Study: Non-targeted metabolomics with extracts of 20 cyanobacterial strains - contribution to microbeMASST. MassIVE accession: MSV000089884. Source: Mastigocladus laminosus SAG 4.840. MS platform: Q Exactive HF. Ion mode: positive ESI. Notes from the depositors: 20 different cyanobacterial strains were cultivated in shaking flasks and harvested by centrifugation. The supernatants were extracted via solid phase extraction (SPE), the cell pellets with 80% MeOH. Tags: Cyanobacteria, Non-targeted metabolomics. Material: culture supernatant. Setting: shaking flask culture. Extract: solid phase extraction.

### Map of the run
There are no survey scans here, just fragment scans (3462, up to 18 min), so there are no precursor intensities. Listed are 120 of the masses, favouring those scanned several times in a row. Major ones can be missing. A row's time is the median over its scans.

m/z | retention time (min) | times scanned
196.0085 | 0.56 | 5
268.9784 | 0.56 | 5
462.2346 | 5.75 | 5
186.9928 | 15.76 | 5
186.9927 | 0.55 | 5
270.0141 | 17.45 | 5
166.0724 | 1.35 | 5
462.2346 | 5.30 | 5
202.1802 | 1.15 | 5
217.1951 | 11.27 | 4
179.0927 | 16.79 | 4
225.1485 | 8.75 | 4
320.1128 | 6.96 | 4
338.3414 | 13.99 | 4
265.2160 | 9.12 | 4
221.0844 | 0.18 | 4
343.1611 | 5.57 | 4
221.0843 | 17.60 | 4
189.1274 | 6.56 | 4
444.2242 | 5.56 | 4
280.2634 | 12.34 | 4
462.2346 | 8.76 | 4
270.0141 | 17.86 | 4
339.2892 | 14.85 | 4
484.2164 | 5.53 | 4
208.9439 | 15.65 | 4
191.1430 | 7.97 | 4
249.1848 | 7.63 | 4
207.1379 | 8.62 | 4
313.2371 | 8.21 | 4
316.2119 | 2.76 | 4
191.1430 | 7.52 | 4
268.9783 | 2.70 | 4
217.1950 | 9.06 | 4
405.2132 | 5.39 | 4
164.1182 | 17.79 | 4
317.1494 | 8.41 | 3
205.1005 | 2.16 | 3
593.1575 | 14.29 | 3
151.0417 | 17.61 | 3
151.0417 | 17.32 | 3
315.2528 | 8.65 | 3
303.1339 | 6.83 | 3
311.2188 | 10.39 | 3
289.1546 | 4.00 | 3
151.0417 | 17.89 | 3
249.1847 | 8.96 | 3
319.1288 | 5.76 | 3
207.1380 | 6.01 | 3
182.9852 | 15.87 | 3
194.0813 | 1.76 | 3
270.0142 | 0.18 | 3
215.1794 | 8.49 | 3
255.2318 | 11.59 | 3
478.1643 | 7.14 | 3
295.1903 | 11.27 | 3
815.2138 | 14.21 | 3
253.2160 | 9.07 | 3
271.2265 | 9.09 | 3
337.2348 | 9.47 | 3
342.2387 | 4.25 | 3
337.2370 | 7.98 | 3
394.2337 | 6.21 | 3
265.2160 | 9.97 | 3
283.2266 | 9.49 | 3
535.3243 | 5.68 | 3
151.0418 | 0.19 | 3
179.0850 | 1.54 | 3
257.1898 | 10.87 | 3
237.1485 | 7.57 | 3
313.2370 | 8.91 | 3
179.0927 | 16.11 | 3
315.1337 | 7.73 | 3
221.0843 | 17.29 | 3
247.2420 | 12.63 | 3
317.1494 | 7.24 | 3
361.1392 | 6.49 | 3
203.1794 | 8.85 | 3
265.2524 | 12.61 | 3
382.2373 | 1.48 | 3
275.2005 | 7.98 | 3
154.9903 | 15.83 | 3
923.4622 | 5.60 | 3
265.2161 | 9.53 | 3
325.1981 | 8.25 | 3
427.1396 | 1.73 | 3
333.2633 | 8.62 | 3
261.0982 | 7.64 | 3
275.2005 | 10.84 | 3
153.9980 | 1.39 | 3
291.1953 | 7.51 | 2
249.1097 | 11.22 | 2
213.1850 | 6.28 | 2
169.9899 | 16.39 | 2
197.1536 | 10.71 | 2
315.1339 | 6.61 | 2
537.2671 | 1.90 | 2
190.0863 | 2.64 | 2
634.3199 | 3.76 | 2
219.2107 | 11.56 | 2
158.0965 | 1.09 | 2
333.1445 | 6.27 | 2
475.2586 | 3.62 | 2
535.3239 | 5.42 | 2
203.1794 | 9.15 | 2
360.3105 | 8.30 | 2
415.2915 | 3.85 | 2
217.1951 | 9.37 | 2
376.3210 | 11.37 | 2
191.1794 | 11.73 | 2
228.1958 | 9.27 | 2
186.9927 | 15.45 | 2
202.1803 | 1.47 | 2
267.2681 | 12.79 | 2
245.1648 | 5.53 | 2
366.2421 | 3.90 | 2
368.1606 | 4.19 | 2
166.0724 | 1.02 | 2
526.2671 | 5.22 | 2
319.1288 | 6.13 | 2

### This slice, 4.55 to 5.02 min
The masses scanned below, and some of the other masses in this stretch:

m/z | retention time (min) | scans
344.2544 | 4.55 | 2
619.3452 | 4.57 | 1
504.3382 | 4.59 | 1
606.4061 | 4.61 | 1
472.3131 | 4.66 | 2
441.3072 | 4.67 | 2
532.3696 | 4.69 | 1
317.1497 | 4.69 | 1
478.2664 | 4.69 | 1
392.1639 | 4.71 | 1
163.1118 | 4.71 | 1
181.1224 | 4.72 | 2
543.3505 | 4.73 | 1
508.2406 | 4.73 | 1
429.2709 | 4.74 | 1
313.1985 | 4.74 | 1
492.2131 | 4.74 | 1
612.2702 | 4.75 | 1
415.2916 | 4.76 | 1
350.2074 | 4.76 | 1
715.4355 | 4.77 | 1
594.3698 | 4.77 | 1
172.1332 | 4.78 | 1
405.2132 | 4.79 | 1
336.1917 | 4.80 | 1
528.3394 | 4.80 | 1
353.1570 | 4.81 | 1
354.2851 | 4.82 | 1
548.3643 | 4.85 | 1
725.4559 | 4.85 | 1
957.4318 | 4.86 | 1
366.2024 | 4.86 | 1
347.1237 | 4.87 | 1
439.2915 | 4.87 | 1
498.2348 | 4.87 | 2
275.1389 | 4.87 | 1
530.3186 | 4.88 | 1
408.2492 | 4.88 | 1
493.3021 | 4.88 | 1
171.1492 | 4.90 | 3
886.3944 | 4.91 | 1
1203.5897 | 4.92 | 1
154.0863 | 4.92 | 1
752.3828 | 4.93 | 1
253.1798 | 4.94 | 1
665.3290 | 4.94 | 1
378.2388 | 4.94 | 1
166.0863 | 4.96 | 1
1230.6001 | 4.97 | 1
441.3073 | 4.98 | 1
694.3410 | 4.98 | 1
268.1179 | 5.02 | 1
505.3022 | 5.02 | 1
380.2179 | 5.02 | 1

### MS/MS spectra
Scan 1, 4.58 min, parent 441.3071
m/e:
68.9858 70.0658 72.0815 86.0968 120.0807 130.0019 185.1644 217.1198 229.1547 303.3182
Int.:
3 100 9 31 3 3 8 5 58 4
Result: C22H41N4O5+; most likely C22H40N4O5 as [M+H]+. No structure assigned. (p = 0.99).
Candidates for C22H40N4O5 [M+H]+, with the chance of each: CCC(C)C(N)C(=O)NC(C(=O)N1CCCC1C(=O)NC(C(=O)O)C(C)CC)C(C)C (in silico): 0.13; something else: 0.87
Assigned peaks: 229.1547 C11H21N2O3+; 217.1198 C9H17N2O4+; 185.1644 C10H21N2O+; 86.0968 C5H12N+; 72.0815 C4H10N+; 70.0658 C4H8N+

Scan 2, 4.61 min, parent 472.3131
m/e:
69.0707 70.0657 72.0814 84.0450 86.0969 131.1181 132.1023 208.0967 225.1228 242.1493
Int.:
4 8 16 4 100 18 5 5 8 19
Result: C22H42N5O6+; most likely C22H41N5O6 as [M+H]+. No structure assigned. (p = 0.83).
Assigned peaks: 208.0967 C11H14NO3+; 132.1023 C6H14NO2+; 131.1181 C6H15N2O+; 86.0969 C5H12N+; 84.0450 C4H6NO+; 72.0814 C4H10N+; 70.0657 C4H8N+; 69.0707 C5H9+

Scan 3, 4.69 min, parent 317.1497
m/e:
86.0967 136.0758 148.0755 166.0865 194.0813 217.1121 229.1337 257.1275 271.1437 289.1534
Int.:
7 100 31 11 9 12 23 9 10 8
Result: The ion is C17H21N2O4+. (p = 1.00). Class: Tetrapyrroles and derivatives.
Assigned peaks: 229.1337 C14H17N2O+ loss of C3H4O3; 194.0813 C10H12NO3+; 166.0865 C9H12NO2+; 148.0755 C9H10NO+; 136.0758 C8H10NO+; 86.0967 C5H12N+

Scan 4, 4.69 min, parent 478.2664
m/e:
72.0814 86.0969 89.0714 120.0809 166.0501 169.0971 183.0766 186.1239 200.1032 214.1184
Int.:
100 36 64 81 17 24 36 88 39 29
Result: C23H36N5O6+; most likely C23H35N5O6 as [M+H]+. No structure assigned. (p = 0.94).
Candidates for C23H35N5O6 [M+H]+, with the chance of each: CC(C)C(NC(=O)C(N)CC(N)=O)C(=O)NC(C(=O)NC(Cc1ccccc1)C(=O)O)C(C)C (in silico): 0.17; something else: 0.83
Assigned peaks: 214.1184 C9H16N3O3+; 200.1032 C8H14N3O3+; 186.1239 C8H16N3O2+; 183.0766 C8H11N2O3+; 169.0971 C8H13N2O2+; 166.0501 C8H8NO3+; 120.0809 C8H10N+; 89.0714 C3H9N2O+; 86.0969 C5H12N+; 72.0814 C4H10N+

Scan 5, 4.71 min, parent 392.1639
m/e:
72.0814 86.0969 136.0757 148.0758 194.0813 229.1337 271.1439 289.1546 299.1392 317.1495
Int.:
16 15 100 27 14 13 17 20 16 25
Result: Ion C19H26N3O4S+; neutral C19H25N3O4S, RDBE 9; structure open.
Assigned peaks: 317.1495 C17H21N2O4+ loss of C2H5NS; 299.1392 C17H19N2O3+ loss of C2H7NOS; 289.1546 C16H21N2O3+; 271.1439 C16H19N2O2+; 229.1337 C14H17N2O+; 194.0813 C10H12NO3+; 148.0758 C9H10NO+; 136.0757 C8H10NO+; 86.0969 C5H12N+; 72.0814 C4H10N+

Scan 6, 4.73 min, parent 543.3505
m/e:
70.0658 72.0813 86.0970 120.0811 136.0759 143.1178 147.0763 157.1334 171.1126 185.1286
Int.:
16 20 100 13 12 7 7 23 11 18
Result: By mass alone: 143.1178 C7H15N2O+, 136.0759 C8H10NO+, 120.0811 C8H10N+, 86.0970 C5H12N+, 72.0813 C4H10N+.

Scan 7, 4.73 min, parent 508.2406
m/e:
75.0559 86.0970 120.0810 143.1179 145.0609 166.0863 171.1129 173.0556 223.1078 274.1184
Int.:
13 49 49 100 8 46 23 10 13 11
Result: Ion formula probably C23H34N5O8+. (p = 0.55).
Assigned peaks: 274.1184 C14H16N3O3+; 223.1078 C11H15N2O3+; 173.0556 C6H9N2O4+; 171.1129 C8H15N2O2+; 166.0863 C9H12NO2+; 145.0609 C5H9N2O3+; 143.1179 C7H15N2O+; 120.0810 C8H10N+; 86.0970 C5H12N+; 75.0559 C2H7N2O+

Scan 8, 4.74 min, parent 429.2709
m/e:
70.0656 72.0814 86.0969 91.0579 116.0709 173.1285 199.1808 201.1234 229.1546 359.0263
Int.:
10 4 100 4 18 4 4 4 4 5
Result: C20H37N4O6+; most likely C20H36N4O6 as [M+H]+. No structure assigned. (p = 0.97). Class: Polypeptides.
Assigned peaks: 201.1234 C9H17N2O3+; 199.1808 C11H23N2O+; 116.0709 C5H10NO2+; 86.0969 C5H12N+; 70.0656 C4H8N+

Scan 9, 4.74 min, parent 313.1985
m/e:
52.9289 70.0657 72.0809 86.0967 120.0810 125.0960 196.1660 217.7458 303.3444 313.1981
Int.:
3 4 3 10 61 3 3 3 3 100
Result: By mass alone: 120.0810 C8H10N+, 86.0967 C5H12N+, 72.0809 C4H10N+, 70.0657 C4H8N+.

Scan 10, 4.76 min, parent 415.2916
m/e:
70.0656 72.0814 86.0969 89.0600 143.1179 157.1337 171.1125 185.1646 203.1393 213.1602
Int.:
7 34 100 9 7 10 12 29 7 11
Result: C20H39N4O5+; most likely C20H38N4O5 as [M+H]+. No structure assigned. (p = 0.94).
Assigned peaks: 213.1602 C11H21N2O2+; 203.1393 C9H19N2O3+; 185.1646 C10H21N2O+; 171.1125 C8H15N2O2+; 157.1337 C8H17N2O+; 143.1179 C7H15N2O+; 86.0969 C5H12N+; 72.0814 C4H10N+; 70.0656 C4H8N+

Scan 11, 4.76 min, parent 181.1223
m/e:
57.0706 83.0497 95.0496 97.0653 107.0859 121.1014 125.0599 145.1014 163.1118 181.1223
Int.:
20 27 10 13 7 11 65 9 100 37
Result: The ion is C11H17O2+. (p = 1.00).
Assigned peaks: 181.1223 precursor; 163.1118 C11H15O+ loss of H2O; 145.1014 C11H13+ loss of 2 H2O; 125.0599 C7H9O2+ loss of C4H8; 121.1014 C9H13+ loss of C2H4O2; 107.0859 C8H11+ loss of C3H6O2; 97.0653 C6H9O+ loss of C5H8O; 95.0496 C6H7O+ loss of C5H10O; 83.0497 C5H7O+ loss of C6H10O; 57.0706 C4H9+

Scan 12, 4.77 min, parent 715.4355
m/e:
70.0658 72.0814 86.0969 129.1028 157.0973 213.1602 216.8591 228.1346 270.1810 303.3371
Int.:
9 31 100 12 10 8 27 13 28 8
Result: By mass alone: 157.0973 C7H13N2O2+, 129.1028 C6H13N2O+, 86.0969 C5H12N+, 72.0814 C4H10N+.

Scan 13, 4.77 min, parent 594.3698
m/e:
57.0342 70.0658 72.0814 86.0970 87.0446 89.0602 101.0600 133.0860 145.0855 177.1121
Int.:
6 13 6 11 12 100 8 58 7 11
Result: C25H56NO14+; most likely C25H52O14 as [M+NH4]+. No structure assigned. (p = 0.95).
Candidates for C25H52O14 [M+NH4]+, with the chance of each: OCCOCCOCCOCCOCCOCCOCC(O)COCCOCCOCCOCCOCCO (in silico): 0.07; OCCOCCOCCOCCOCCOCCOCCOCCOCCOCCOCCOCC(O)CO (in silico): 0.05; COC(O)COCCOCCOCCOCCOCCOCCOCCOCCOCCOCCOCCO: 0.04; OCCOCCOCCOCCOCCOCCOCCOCC(O)COCCOCCOCCOCCO (in silico): 0.03; something else: 0.81
Assigned peaks: 177.1121 C8H17O4+; 145.0855 C7H13O3+; 133.0860 C6H13O3+; 101.0600 C5H9O2+; 89.0602 C4H9O2+; 87.0446 C4H7O2+; 57.0342 C3H5O+

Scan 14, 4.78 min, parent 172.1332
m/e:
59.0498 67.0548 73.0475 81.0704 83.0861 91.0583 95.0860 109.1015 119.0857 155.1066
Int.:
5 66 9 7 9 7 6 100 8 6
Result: The ion is C9H18NO2+. (p = 1.00).
Assigned peaks: 155.1066 C9H15O2+ loss of NH3; 119.0857 C9H11+ loss of 2 H2O + NH3; 109.1015 C8H13+ loss of CH5NO2; 95.0860 C7H11+ loss of C2H7NO2; 83.0861 C6H11+ loss of C3H7NO2; 81.0704 C6H9+ loss of C3H9NO2; 67.0548 C5H7+; 59.0498 C3H7O+

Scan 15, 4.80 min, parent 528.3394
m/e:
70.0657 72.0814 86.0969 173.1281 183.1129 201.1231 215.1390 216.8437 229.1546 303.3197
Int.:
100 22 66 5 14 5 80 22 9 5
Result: C25H46N5O7+; most likely C25H45N5O7 as [M+H]+. No structure assigned. (p = 0.96). Class: Polypeptides.
Assigned peaks: 229.1546 C11H21N2O3+; 215.1390 C10H19N2O3+; 201.1231 C9H17N2O3+; 183.1129 C9H15N2O2+; 173.1281 C8H17N2O2+; 86.0969 C5H12N+; 72.0814 C4H10N+; 70.0657 C4H8N+

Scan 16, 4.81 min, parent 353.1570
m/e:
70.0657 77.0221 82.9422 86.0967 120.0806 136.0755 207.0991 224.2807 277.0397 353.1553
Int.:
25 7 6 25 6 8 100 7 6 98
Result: Mass differences fit C6H10O4 to 207.0991. By mass alone: 120.0806 C8H10N+, 86.0967 C5H12N+, 70.0657 C4H8N+.

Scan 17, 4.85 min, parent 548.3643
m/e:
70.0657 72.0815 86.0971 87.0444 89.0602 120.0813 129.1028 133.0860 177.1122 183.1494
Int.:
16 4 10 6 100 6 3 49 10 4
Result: Ion formula probably C24H54NO12+. (p = 0.66).
Assigned peaks: 177.1122 C8H17O4+; 133.0860 C6H13O3+; 120.0813 C8H10N+; 89.0602 C4H9O2+; 87.0444 C4H7O2+; 86.0971 C5H12N+; 72.0815 C4H10N+; 70.0657 C4H8N+

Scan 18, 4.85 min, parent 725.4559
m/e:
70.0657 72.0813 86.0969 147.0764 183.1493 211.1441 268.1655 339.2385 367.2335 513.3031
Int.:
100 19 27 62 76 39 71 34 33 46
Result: By mass alone: 147.0764 C5H11N2O3+, 86.0969 C5H12N+, 72.0813 C4H10N+, 70.0657 C4H8N+.

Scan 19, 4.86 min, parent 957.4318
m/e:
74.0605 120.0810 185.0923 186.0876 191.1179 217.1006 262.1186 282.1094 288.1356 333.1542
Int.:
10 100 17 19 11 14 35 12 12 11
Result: By mass alone: 120.0810 C8H10N+, 74.0605 C3H8NO+.

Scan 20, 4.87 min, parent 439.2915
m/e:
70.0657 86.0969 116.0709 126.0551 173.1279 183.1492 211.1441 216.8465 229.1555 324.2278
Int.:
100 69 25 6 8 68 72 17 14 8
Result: C22H39N4O5+; most likely C22H38N4O5 as [M+H]+. No structure assigned. (p = 0.96). Class: Polypeptides.
Candidates for C22H38N4O5 [M+H]+, with the chance of each: CC(C)CC(N)C(=O)N1CCCC1C(=O)N1CCCC1C(=O)NC(CC(C)C)C(=O)O: 0.04; CCC(C)C(NC(=O)C1CCCN1C(=O)C1CCCN1C(=O)C(N)CC(C)C)C(=O)O (in silico): 0.04; CCC(C)C(N)C(=O)N1CCCC1C(=O)N1CCCC1C(=O)NC(C(=O)O)C(C)CC (in silico): 0.03; CCC(C)C(N)C(=O)N1CCCC1C(=O)N1CCCC1C(=O)NC(CC(C)C)C(=O)O (in silico): 0.03; something else: 0.86
Assigned peaks: 229.1555 C11H21N2O3+; 211.1441 C11H19N2O2+; 183.1492 C10H19N2O+; 173.1279 C8H17N2O2+; 126.0551 C6H8NO2+; 116.0709 C5H10NO2+; 86.0969 C5H12N+; 70.0657 C4H8N+

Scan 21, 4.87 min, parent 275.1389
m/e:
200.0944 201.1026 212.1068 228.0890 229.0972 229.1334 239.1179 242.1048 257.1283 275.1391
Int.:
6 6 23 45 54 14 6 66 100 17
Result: C15H19N2O3+; most likely C15H18N2O3 as [M+H]+. No structure assigned. (p = 0.94).
Assigned peaks: 275.1391 precursor; 257.1283 C15H17N2O2+ loss of H2O; 242.1048 C14H14N2O2+•; 239.1179 C15H15N2O+ loss of 2 H2O; 229.1334 C14H17N2O+ loss of CH2O2; 229.0972 C13H13N2O2+ loss of C2H6O; 228.0890 C13H12N2O2+•; 212.1068 C14H14NO+ loss of CH5NO2; 201.1026 C12H13N2O+ loss of C3H6O2

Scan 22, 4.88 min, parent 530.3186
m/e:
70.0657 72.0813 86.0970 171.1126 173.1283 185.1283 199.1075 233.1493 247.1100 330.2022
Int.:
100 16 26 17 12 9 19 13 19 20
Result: C24H44N5O8+; most likely C24H43N5O8 as [M+H]+. No structure assigned. (p = 0.99). Class: Polypeptides.
Assigned peaks: 330.2022 C15H28N3O5+; 233.1493 C10H21N2O4+; 199.1075 C9H15N2O3+; 185.1283 C9H17N2O2+; 173.1283 C8H17N2O2+; 171.1126 C8H15N2O2+; 86.0970 C5H12N+; 72.0813 C4H10N+; 70.0657 C4H8N+

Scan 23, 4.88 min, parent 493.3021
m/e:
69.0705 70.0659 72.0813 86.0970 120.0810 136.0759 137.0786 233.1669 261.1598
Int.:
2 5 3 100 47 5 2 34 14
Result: By mass alone: 120.0810 C8H10N+, 86.0970 C5H12N+.

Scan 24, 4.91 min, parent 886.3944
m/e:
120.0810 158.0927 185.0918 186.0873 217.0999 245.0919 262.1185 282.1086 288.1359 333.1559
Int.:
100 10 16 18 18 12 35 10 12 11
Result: By mass alone: 158.0927 C6H12N3O2+, 120.0810 C8H10N+.

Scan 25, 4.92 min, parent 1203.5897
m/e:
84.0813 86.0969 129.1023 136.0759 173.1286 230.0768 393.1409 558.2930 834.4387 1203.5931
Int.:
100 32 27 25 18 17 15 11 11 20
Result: By mass alone: 173.1286 C8H17N2O2+, 136.0759 C8H10NO+, 129.1023 C6H13N2O+, 86.0969 C5H12N+, 84.0813 C5H10N+.

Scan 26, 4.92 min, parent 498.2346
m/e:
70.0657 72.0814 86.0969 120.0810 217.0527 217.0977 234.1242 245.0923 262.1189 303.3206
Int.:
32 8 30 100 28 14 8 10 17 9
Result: C25H32N5O6+; most likely C25H31N5O6 as [M+H]+. No structure assigned. (p = 0.98).
Assigned peaks: 262.1189 C13H16N3O3+; 245.0923 C13H13N2O3+; 234.1242 C12H16N3O2+; 217.0977 C12H13N2O2+; 120.0810 C8H10N+; 86.0969 C5H12N+; 72.0814 C4H10N+; 70.0657 C4H8N+

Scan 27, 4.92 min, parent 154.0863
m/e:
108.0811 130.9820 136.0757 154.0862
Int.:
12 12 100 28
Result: C8H12NO2+; most likely C8H11NO2 as [M+H]+. No structure assigned. (p = 0.82).
Candidates for C8H11NO2 [M+H]+, with the chance of each: 1-[5-(hydroxymethyl)-1H-pyrrol-2-yl]propan-1-one, CCC(=O)c1ccc(CO)[nH]1: 0.07; 4-(1H-pyrrol-2-yl)butanoic acid, O=C(O)CCCc1ccc[nH]1: 0.04; something else: 0.89
Assigned peaks: 154.0862 precursor; 136.0757 C8H10NO+ loss of H2O; 108.0811 C7H10N+ loss of CH2O2

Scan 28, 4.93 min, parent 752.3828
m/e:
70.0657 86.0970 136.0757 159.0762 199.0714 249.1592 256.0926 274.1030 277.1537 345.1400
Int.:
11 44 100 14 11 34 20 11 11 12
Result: By mass alone: 136.0757 C8H10NO+, 86.0970 C5H12N+, 70.0657 C4H8N+.

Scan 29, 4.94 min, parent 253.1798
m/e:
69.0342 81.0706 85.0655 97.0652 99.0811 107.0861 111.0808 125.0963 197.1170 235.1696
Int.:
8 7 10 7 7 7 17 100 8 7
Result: The ion is C15H25O3+. (p = 1.00).
Assigned peaks: 235.1696 C15H23O2+ loss of H2O; 197.1170 C11H17O3+ loss of C4H8; 125.0963 C8H13O+; 111.0808 C7H11O+; 107.0861 C8H11+; 99.0811 C6H11O+; 97.0652 C6H9O+; 85.0655 C5H9O+; 81.0706 C6H9+; 69.0342 C4H5O+

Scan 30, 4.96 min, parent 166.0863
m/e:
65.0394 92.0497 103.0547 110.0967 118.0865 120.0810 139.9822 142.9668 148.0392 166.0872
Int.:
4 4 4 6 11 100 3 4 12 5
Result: The ion is C9H12NO2+. (p = 1.00). Class: Carboxylic acids and derivatives.
Assigned peaks: 166.0872 precursor; 120.0810 C8H10N+ loss of CH2O2; 110.0967 C7H12N+ loss of C2O2; 92.0497 C6H6N+ loss of C3H6O2

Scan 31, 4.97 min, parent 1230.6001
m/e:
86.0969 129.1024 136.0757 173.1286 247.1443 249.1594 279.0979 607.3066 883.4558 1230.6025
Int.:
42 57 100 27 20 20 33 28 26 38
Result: By mass alone: 173.1286 C8H17N2O2+, 136.0757 C8H10NO+, 129.1024 C6H13N2O+, 86.0969 C5H12N+.

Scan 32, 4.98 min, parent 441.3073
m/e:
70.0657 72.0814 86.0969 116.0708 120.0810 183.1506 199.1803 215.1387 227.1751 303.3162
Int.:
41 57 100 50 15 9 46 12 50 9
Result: C22H41N4O5+; most likely C22H40N4O5 as [M+H]+. No structure assigned. (p = 0.97).
Assigned peaks: 227.1751 C12H23N2O2+; 215.1387 C10H19N2O3+; 199.1803 C11H23N2O+; 183.1506 C10H19N2O+; 120.0810 C8H10N+; 116.0708 C5H10NO2+; 86.0969 C5H12N+; 72.0814 C4H10N+; 70.0657 C4H8N+

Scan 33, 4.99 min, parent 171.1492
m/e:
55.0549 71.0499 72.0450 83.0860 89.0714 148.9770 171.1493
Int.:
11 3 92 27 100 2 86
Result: C9H19N2O+; most likely C9H18N2O as [M+H]+. No structure assigned. (p = 0.90).
Candidates for C9H18N2O [M+H]+, with the chance of each: 3-Cyclohexyl-1,1-dimethylurea, CN(C)C(=O)NC1CCCCC1: 0.28; something else: 0.72
Assigned peaks: 171.1493 precursor; 89.0714 C3H9N2O+ loss of C6H10; 83.0860 C6H11+ loss of C3H8N2O; 72.0450 C3H6NO+ loss of C6H13N; 55.0549 C4H7+

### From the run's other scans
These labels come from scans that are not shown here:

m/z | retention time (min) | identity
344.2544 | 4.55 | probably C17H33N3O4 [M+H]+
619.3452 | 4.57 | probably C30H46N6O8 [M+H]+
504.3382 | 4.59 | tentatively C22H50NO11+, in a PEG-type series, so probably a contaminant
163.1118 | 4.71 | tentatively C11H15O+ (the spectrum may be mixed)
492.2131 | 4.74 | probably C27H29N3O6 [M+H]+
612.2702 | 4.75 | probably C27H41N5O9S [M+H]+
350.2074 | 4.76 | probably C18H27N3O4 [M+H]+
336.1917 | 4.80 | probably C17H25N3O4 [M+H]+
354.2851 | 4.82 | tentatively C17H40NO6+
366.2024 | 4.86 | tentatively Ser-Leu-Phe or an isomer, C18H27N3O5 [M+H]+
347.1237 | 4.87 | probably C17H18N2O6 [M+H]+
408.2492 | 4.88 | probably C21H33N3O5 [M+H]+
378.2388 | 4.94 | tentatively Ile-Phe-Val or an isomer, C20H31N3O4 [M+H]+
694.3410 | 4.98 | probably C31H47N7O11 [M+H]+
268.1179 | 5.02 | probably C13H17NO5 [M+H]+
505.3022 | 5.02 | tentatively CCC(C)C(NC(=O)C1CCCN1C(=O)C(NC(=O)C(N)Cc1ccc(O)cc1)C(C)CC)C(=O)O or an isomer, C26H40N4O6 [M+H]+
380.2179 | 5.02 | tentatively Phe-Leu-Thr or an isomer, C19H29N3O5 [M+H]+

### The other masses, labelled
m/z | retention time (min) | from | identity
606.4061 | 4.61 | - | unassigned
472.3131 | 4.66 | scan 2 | probably C22H41N5O6 [M+H]+
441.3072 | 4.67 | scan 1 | probably C22H40N4O5 [M+H]+
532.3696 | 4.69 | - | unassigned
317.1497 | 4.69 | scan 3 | C17H21N2O4+
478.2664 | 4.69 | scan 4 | probably C23H35N5O6 [M+H]+
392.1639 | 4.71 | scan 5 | C19H26N3O4S+
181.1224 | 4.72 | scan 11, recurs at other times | C11H17O2+ (perhaps background, or a peak's tail)
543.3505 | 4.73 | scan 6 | unassigned
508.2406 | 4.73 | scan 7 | tentatively C23H34N5O8+
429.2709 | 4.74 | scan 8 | probably C20H36N4O6 [M+H]+
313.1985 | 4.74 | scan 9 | unassigned
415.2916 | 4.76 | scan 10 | probably C20H38N4O5 [M+H]+
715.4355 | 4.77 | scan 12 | unassigned
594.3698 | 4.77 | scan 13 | probably C25H52O14 [M+NH4]+
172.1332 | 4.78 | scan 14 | C9H18NO2+
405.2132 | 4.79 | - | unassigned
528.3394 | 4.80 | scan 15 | probably C25H45N5O7 [M+H]+
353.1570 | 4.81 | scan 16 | unassigned
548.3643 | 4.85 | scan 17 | tentatively C24H54NO12+, in a PEG-type series, so probably a contaminant
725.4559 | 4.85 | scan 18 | unassigned
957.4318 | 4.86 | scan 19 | unassigned
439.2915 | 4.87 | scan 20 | probably C22H38N4O5 [M+H]+
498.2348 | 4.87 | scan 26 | probably C25H31N5O6 [M+H]+
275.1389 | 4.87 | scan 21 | probably C15H18N2O3 [M+H]+
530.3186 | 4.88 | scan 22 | probably C24H43N5O8 [M+H]+
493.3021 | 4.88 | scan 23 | unassigned
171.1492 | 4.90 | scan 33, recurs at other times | probably C9H18N2O [M+H]+ (perhaps background, or a peak's tail)
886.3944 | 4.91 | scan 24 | unassigned
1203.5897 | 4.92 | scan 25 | unassigned
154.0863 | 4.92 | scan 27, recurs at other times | probably C8H11NO2 [M+H]+ (perhaps background, or a peak's tail)
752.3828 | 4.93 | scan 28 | unassigned
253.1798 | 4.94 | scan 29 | C15H25O3+
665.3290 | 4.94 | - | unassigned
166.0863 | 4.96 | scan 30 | C9H12NO2+
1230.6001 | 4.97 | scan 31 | unassigned
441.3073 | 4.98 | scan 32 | probably C22H40N4O5 [M+H]+